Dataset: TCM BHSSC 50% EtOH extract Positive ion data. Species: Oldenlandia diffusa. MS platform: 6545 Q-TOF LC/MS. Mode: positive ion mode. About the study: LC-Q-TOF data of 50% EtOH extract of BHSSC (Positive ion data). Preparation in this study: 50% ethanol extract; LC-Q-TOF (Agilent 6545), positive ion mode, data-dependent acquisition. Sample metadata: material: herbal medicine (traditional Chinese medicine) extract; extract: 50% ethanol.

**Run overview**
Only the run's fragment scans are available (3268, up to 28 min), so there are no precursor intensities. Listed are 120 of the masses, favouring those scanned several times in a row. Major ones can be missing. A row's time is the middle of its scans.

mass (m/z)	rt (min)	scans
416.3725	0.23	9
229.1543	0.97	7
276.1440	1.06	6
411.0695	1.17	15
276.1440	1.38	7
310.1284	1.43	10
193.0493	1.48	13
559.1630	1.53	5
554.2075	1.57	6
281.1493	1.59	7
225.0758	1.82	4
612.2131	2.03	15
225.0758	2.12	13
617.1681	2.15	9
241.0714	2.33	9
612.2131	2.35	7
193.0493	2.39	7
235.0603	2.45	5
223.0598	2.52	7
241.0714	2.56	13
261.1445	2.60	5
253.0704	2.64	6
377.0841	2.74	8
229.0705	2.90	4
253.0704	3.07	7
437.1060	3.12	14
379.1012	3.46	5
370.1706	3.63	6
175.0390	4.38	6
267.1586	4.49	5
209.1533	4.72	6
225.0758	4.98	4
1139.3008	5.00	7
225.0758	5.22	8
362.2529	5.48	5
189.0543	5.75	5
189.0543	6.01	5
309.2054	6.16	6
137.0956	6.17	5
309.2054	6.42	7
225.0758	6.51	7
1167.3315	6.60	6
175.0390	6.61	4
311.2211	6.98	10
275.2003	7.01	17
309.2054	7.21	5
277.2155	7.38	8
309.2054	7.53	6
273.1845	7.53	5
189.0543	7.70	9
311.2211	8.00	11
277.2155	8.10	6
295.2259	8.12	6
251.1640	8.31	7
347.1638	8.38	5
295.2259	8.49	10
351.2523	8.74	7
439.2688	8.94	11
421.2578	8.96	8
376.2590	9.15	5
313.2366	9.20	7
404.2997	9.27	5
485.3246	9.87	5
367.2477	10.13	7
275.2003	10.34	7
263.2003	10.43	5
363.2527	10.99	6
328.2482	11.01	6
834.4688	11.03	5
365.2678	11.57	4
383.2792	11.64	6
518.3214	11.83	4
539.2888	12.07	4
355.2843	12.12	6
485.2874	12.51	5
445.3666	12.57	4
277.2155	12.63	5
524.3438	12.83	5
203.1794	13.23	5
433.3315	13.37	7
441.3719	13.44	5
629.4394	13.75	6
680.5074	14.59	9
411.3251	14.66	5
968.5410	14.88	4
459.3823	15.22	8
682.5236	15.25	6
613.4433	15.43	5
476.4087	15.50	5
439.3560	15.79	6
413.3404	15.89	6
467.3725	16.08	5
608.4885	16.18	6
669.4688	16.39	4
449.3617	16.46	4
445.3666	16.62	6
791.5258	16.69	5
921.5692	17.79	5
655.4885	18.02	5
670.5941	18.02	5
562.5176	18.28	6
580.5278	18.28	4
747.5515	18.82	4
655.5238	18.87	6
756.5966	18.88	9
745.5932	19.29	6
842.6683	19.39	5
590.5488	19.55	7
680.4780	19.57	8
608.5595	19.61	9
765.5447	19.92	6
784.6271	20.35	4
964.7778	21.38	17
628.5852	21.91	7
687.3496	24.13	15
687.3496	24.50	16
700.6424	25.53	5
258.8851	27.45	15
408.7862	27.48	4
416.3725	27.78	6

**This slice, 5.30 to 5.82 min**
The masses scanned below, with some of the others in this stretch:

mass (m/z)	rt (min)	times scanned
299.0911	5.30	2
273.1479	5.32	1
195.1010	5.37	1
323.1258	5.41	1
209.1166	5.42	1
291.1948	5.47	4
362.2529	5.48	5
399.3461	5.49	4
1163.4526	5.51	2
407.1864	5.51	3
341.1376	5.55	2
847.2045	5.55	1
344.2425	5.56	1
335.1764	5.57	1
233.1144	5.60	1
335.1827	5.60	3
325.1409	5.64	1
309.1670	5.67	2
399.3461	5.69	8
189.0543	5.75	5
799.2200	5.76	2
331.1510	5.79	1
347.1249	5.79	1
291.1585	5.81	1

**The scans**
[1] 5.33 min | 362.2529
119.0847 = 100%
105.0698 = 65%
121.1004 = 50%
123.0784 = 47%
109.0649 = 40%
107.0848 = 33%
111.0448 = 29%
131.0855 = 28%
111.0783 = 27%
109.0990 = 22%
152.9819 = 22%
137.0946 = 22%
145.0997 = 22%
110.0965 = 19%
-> Ion formula probably C18H36NO6+. (p = 0.57).
Structure candidates for C18H32O6 [M+NH4]+, most likely first:
  FA 18:2+4O, CCC(O)C1CC(O)C(C=CC(O)CCCCCCCC(=O)O)O1 (4%)
  delta14-9-PhytoF, CCC(O)C=CC(O)C1CC(O)C(CCCCCCCC(=O)O)O1 (4%)
  2,3-dinor-TXB1, CCCCCC(O)C=CC1OC(O)CC(O)C1CCCCC(=O)O (4%)
  none of these (88%)
Peak assignments:
  105.0698: C8H9+
  107.0848: C8H11+
  109.0649: C7H9O+
  119.0847: C9H11+
  131.0855: C10H11+
  137.0946: C9H13O+
  145.0997: C11H13+

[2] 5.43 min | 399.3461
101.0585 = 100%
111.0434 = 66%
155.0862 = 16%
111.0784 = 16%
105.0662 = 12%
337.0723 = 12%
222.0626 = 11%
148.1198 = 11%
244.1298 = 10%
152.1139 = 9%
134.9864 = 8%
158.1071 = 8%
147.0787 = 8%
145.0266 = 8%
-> Ion C24H47O4+, likely [M+H]+ of C24H46O4; structure open. (p = 0.81).
Structure candidates for C24H46O4 [M+H]+, most likely first:
  bis(7-methyloctyl) hexanedioate, CC(C)CCCCCCOC(=O)CCCCC(=O)OCCCCCCC(C)C (13%)
  dinonyl hexanedioate, CCCCCCCCCOC(=O)CCCCC(=O)OCCCCCCCCC (5%)
  6-octadecoxy-6-oxohexanoic acid, CCCCCCCCCCCCCCCCCCOC(=O)CCCCC(=O)O (5%)
  6-(16-methylheptadecoxy)-6-oxohexanoic acid, CC(C)CCCCCCCCCCCCCCCOC(=O)CCCCC(=O)O (3%)
  none of these (74%)
Peak assignments:
  101.0585: C5H9O2+
  111.0434: C6H7O2+
  147.0787: C10H11O+

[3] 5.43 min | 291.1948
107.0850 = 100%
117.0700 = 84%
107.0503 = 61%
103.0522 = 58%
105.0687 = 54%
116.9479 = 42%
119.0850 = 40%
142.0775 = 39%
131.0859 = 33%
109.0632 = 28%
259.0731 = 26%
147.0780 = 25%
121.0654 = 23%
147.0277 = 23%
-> The ion is C18H27O3+.

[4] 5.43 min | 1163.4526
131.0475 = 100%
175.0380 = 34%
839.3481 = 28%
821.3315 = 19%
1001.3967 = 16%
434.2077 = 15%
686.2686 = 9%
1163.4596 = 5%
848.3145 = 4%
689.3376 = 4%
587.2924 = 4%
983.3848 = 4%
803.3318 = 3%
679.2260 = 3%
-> Mass differences fit C6H10O5 to 1001.3967, C12H20O10 to 839.3481. Formula: undetermined. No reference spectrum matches.

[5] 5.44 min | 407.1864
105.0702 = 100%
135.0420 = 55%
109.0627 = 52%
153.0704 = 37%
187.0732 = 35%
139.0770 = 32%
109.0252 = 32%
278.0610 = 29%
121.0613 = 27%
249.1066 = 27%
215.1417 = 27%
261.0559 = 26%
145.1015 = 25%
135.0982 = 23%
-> Formula: undetermined. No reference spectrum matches.

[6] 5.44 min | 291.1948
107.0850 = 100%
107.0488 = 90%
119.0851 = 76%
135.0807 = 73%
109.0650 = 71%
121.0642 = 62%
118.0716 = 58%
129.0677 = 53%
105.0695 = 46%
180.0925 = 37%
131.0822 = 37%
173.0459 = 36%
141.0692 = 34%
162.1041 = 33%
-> The ion is C18H27O3+.

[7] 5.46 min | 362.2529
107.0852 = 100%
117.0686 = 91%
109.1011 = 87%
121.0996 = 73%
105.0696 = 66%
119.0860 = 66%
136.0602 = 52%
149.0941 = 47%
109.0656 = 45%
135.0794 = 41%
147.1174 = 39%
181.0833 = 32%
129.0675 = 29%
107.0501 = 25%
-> Ion formula probably C18H36NO6+. (p = 0.57).
Peak assignments:
  105.0696: C8H9+
  107.0852: C8H11+
  109.1011: C8H13+
  117.0686: C9H9+
  135.0794: C9H11O+

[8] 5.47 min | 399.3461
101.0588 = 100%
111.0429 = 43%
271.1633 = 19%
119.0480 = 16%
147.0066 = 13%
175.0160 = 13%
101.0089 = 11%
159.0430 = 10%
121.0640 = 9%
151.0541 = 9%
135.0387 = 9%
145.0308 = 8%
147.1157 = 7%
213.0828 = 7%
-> Ion C24H47O4+, likely [M+H]+ of C24H46O4; structure open. (p = 0.78).
Structure candidates for C24H46O4 [M+H]+, most likely first:
  bis(7-methyloctyl) hexanedioate, CC(C)CCCCCCOC(=O)CCCCC(=O)OCCCCCCC(C)C (13%)
  6-octadecoxy-6-oxohexanoic acid, CCCCCCCCCCCCCCCCCCOC(=O)CCCCC(=O)O (6%)
  dinonyl hexanedioate, CCCCCCCCCOC(=O)CCCCC(=O)OCCCCCCCCC (5%)
  6-O-decyl 1-O-octyl hexanedioate, CCCCCCCCCCOC(=O)CCCCC(=O)OCCCCCCCC (3%)
  none of these (73%)
Peak assignments:
  101.0588: C5H9O2+
  111.0429: C6H7O2+
  119.0480: C8H7O+
  121.0640: C8H9O+
  147.1157: C11H15+

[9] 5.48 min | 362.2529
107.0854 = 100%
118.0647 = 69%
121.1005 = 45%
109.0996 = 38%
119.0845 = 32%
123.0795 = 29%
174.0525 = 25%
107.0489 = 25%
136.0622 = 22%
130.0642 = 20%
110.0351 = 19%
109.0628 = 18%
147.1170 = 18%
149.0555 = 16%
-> Ion formula probably C18H36NO6+. (p = 0.55).
Peak assignments:
  107.0489: C7H7O+
  107.0854: C8H11+
  110.0351: C6H6O2+•
  119.0845: C9H11+
  123.0795: C8H11O+
  147.1170: C11H15+

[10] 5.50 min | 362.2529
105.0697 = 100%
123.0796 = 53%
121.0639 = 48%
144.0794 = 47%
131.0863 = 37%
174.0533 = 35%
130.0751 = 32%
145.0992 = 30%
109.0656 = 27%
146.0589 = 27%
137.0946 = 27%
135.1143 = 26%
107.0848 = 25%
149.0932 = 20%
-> Ion formula probably C18H36NO6+. This ion alone may not settle the call. (p = 0.86).
Peak assignments:
  105.0697: C8H9+
  107.0848: C8H11+
  121.0639: C8H9O+
  123.0796: C8H11O+
  137.0946: C9H13O+
  144.0794: C10H10N+
  146.0589: C9H8NO+

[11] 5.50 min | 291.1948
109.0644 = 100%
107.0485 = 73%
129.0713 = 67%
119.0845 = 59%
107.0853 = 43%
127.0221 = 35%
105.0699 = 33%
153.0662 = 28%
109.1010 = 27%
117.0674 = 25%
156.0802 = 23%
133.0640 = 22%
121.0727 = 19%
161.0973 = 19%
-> The ion is C18H27O3+. (p = 0.99).
Peak assignments:
  105.0699: C8H9+
  107.0485: C7H7O+
  107.0853: C8H11+
  109.0644: C7H9O+
  109.1010: C8H13+
  119.0845: C9H11+
  133.0640: C9H9O+

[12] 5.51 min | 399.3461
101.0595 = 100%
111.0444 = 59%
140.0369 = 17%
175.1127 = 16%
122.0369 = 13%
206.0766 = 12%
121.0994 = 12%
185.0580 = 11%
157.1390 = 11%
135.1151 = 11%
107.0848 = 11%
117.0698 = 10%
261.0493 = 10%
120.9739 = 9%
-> Ion C24H47O4+, likely [M+H]+ of C24H46O4; structure open. (p = 0.80).
Structure candidates for C24H46O4 [M+H]+, most likely first:
  bis(7-methyloctyl) hexanedioate, CC(C)CCCCCCOC(=O)CCCCC(=O)OCCCCCCC(C)C (15%)
  6-octadecoxy-6-oxohexanoic acid, CCCCCCCCCCCCCCCCCCOC(=O)CCCCC(=O)O (5%)
  dinonyl hexanedioate, CCCCCCCCCOC(=O)CCCCC(=O)OCCCCCCCCC (5%)
  none of these (75%)
Peak assignments:
  101.0595: C5H9O2+
  107.0848: C8H11+
  111.0444: C6H7O2+
  117.0698: C9H9+

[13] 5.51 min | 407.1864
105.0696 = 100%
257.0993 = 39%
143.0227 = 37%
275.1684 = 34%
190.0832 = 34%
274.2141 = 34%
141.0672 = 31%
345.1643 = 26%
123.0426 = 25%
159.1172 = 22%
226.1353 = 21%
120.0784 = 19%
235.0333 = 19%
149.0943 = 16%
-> Fragments with one fitting formula: 105.0696 C8H9+. Formula: undetermined. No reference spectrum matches.

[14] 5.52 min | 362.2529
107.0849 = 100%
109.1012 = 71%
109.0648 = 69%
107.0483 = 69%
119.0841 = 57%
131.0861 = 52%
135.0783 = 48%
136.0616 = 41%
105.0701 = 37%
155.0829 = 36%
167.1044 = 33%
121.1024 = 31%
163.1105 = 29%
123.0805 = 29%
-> Ion formula probably C18H36NO6+.

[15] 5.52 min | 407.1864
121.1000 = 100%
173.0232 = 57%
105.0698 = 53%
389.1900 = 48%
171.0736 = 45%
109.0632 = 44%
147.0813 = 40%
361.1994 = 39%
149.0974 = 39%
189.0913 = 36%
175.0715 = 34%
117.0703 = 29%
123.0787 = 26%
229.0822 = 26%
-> Fragments with one fitting formula: 105.0698 C8H9+. Formula: undetermined. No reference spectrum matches.

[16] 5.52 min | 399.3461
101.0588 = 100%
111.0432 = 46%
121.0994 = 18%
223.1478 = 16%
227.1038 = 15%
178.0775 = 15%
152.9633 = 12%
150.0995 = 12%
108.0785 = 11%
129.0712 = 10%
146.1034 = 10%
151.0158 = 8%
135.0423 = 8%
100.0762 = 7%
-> Ion C24H47O4+, likely [M+H]+ of C24H46O4; structure open. (p = 0.80).
Structure candidates for C24H46O4 [M+H]+, most likely first:
  bis(7-methyloctyl) hexanedioate, CC(C)CCCCCCOC(=O)CCCCC(=O)OCCCCCCC(C)C (13%)
  dinonyl hexanedioate, CCCCCCCCCOC(=O)CCCCC(=O)OCCCCCCCCC (5%)
  6-octadecoxy-6-oxohexanoic acid, CCCCCCCCCCCCCCCCCCOC(=O)CCCCC(=O)O (4%)
  none of these (78%)
Peak assignments:
  101.0588: C5H9O2+
  111.0432: C6H7O2+

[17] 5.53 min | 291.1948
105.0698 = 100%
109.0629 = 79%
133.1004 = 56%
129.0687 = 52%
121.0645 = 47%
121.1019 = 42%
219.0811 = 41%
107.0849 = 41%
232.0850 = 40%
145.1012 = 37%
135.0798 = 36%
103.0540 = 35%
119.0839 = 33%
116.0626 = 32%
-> The ion is C18H27O3+.

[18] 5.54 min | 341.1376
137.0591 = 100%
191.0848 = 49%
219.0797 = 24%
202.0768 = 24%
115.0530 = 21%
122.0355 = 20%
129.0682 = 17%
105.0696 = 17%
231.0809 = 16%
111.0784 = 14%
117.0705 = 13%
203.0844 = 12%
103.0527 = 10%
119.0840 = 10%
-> Ion C20H21O5+, likely [M+H]+ of C20H20O5; structure open. (p = 0.77).
Peak assignments:
  103.0527: C8H7+
  105.0696: C8H9+
  115.0530: C9H7+
  119.0840: C9H11+
  122.0355: C7H6O2+•
  137.0591: C8H9O2+
  191.0848: C15H11+
  202.0768: C16H10+•
  203.0844: C16H11+
  219.0797: C16H11O+

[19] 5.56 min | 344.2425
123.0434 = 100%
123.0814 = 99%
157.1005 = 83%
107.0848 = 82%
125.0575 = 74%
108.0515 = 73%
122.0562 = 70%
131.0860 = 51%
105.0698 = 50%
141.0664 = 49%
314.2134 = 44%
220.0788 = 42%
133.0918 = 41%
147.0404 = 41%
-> The ion is C18H34NO5+.

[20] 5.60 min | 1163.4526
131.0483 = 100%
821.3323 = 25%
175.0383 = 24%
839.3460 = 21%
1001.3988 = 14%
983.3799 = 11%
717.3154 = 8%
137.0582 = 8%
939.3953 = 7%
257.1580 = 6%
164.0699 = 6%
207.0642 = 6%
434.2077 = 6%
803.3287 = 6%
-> Mass differences fit C6H10O5 to 1001.3988, C12H20O10 to 839.3460. Formula: undetermined. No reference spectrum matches.

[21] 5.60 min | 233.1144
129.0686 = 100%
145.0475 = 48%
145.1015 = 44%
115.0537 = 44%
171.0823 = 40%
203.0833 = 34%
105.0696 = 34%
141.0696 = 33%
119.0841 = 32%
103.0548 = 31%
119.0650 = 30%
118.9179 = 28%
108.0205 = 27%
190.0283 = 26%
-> The ion is C12H18NaO3+. This ion alone may not settle the call.

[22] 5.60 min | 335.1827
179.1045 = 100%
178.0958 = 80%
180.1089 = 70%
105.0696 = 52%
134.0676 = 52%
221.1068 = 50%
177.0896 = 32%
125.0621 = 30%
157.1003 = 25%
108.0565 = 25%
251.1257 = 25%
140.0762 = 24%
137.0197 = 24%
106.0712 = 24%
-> Fragments with one fitting formula: 157.1003 C12H13+, 105.0696 C8H9+. Formula: undetermined. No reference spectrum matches.

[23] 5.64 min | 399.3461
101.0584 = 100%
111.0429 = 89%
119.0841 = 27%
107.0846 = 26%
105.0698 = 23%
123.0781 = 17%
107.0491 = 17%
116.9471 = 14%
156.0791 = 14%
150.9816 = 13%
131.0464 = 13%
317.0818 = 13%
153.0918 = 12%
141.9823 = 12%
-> Ion C24H47O4+, likely [M+H]+ of C24H46O4; structure open. (p = 0.79).
Structure candidates for C24H46O4 [M+H]+, most likely first:
  bis(7-methyloctyl) hexanedioate, CC(C)CCCCCCOC(=O)CCCCC(=O)OCCCCCCC(C)C (12%)
  dinonyl hexanedioate, CCCCCCCCCOC(=O)CCCCC(=O)OCCCCCCCCC (6%)
  6-octadecoxy-6-oxohexanoic acid, CCCCCCCCCCCCCCCCCCOC(=O)CCCCC(=O)O (5%)
  6-O-decyl 1-O-octyl hexanedioate, CCCCCCCCCCOC(=O)CCCCC(=O)OCCCCCCCC (4%)
  none of these (73%)
Peak assignments:
  101.0584: C5H9O2+
  105.0698: C8H9+
  107.0491: C7H7O+
  107.0846: C8H11+
  111.0429: C6H7O2+
  119.0841: C9H11+

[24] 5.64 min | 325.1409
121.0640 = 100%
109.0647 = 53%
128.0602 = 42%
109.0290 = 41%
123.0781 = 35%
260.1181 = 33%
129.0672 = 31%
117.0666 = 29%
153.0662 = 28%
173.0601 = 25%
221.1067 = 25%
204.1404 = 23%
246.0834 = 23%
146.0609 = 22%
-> Fragments with one fitting formula: 121.0640 C8H9O+, 109.0647 C7H9O+. Formula: undetermined. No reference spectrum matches.

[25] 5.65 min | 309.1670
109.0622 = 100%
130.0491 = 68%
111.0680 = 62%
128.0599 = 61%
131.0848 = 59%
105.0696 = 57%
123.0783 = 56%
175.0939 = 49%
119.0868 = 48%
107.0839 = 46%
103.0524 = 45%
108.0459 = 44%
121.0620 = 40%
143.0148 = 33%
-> Fragments with one fitting formula: 131.0848 C10H11+, 130.0491 C5H8NO3+, 105.0696 C8H9+. Formula: undetermined. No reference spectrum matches.

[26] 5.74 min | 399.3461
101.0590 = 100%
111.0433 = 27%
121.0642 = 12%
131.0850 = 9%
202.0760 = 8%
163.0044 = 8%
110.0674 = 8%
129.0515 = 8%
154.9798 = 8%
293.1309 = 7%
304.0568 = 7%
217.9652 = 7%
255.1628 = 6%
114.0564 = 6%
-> Ion C24H47O4+, likely [M+H]+ of C24H46O4; structure open. (p = 0.77).
Structure candidates for C24H46O4 [M+H]+, most likely first:
  bis(7-methyloctyl) hexanedioate, CC(C)CCCCCCOC(=O)CCCCC(=O)OCCCCCCC(C)C (8%)
  6-octadecoxy-6-oxohexanoic acid, CCCCCCCCCCCCCCCCCCOC(=O)CCCCC(=O)O (5%)
  none of these (87%)
Peak assignments:
  101.0590: C5H9O2+
  111.0433: C6H7O2+
  121.0642: C8H9O+
  131.0850: C10H11+

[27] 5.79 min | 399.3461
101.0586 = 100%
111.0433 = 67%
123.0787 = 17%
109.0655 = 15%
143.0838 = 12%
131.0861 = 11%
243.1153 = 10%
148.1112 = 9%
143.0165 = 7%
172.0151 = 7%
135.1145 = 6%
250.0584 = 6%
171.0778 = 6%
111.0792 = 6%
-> Ion C24H47O4+, likely [M+H]+ of C24H46O4; structure open. (p = 0.82). Likely class: Fatty Acyls.
Structure candidates for C24H46O4 [M+H]+, most likely first:
  bis(7-methyloctyl) hexanedioate, CC(C)CCCCCCOC(=O)CCCCC(=O)OCCCCCCC(C)C (13%)
  6-octadecoxy-6-oxohexanoic acid, CCCCCCCCCCCCCCCCCCOC(=O)CCCCC(=O)O (5%)
  dinonyl hexanedioate, CCCCCCCCCOC(=O)CCCCC(=O)OCCCCCCCCC (4%)
  none of these (78%)
Peak assignments:
  101.0586: C5H9O2+
  111.0433: C6H7O2+
  111.0792: C7H11O+

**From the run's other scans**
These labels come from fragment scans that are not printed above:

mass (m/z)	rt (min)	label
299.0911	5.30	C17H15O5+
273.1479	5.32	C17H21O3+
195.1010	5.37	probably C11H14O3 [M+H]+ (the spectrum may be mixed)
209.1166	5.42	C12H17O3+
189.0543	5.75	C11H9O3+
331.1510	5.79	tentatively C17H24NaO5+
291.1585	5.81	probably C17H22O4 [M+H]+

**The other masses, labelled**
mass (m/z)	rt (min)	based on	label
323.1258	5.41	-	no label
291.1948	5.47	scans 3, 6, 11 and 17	probably C18H27O3+
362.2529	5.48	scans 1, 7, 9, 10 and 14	tentatively C18H36NO6+
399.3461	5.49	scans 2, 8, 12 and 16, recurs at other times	probably C24H46O4 [M+H]+ (perhaps background, or a peak's tail)
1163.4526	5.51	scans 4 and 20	no label
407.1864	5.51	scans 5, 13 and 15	no label
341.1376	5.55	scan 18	probably C20H20O5 [M+H]+
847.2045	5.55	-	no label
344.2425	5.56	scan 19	probably C18H34NO5+
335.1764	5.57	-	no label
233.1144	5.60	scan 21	probably C12H18NaO3+
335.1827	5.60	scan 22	no label
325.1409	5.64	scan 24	no label
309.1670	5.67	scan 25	no label
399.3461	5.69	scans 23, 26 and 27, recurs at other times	probably C24H46O4 [M+H]+ (perhaps background, or a peak's tail)
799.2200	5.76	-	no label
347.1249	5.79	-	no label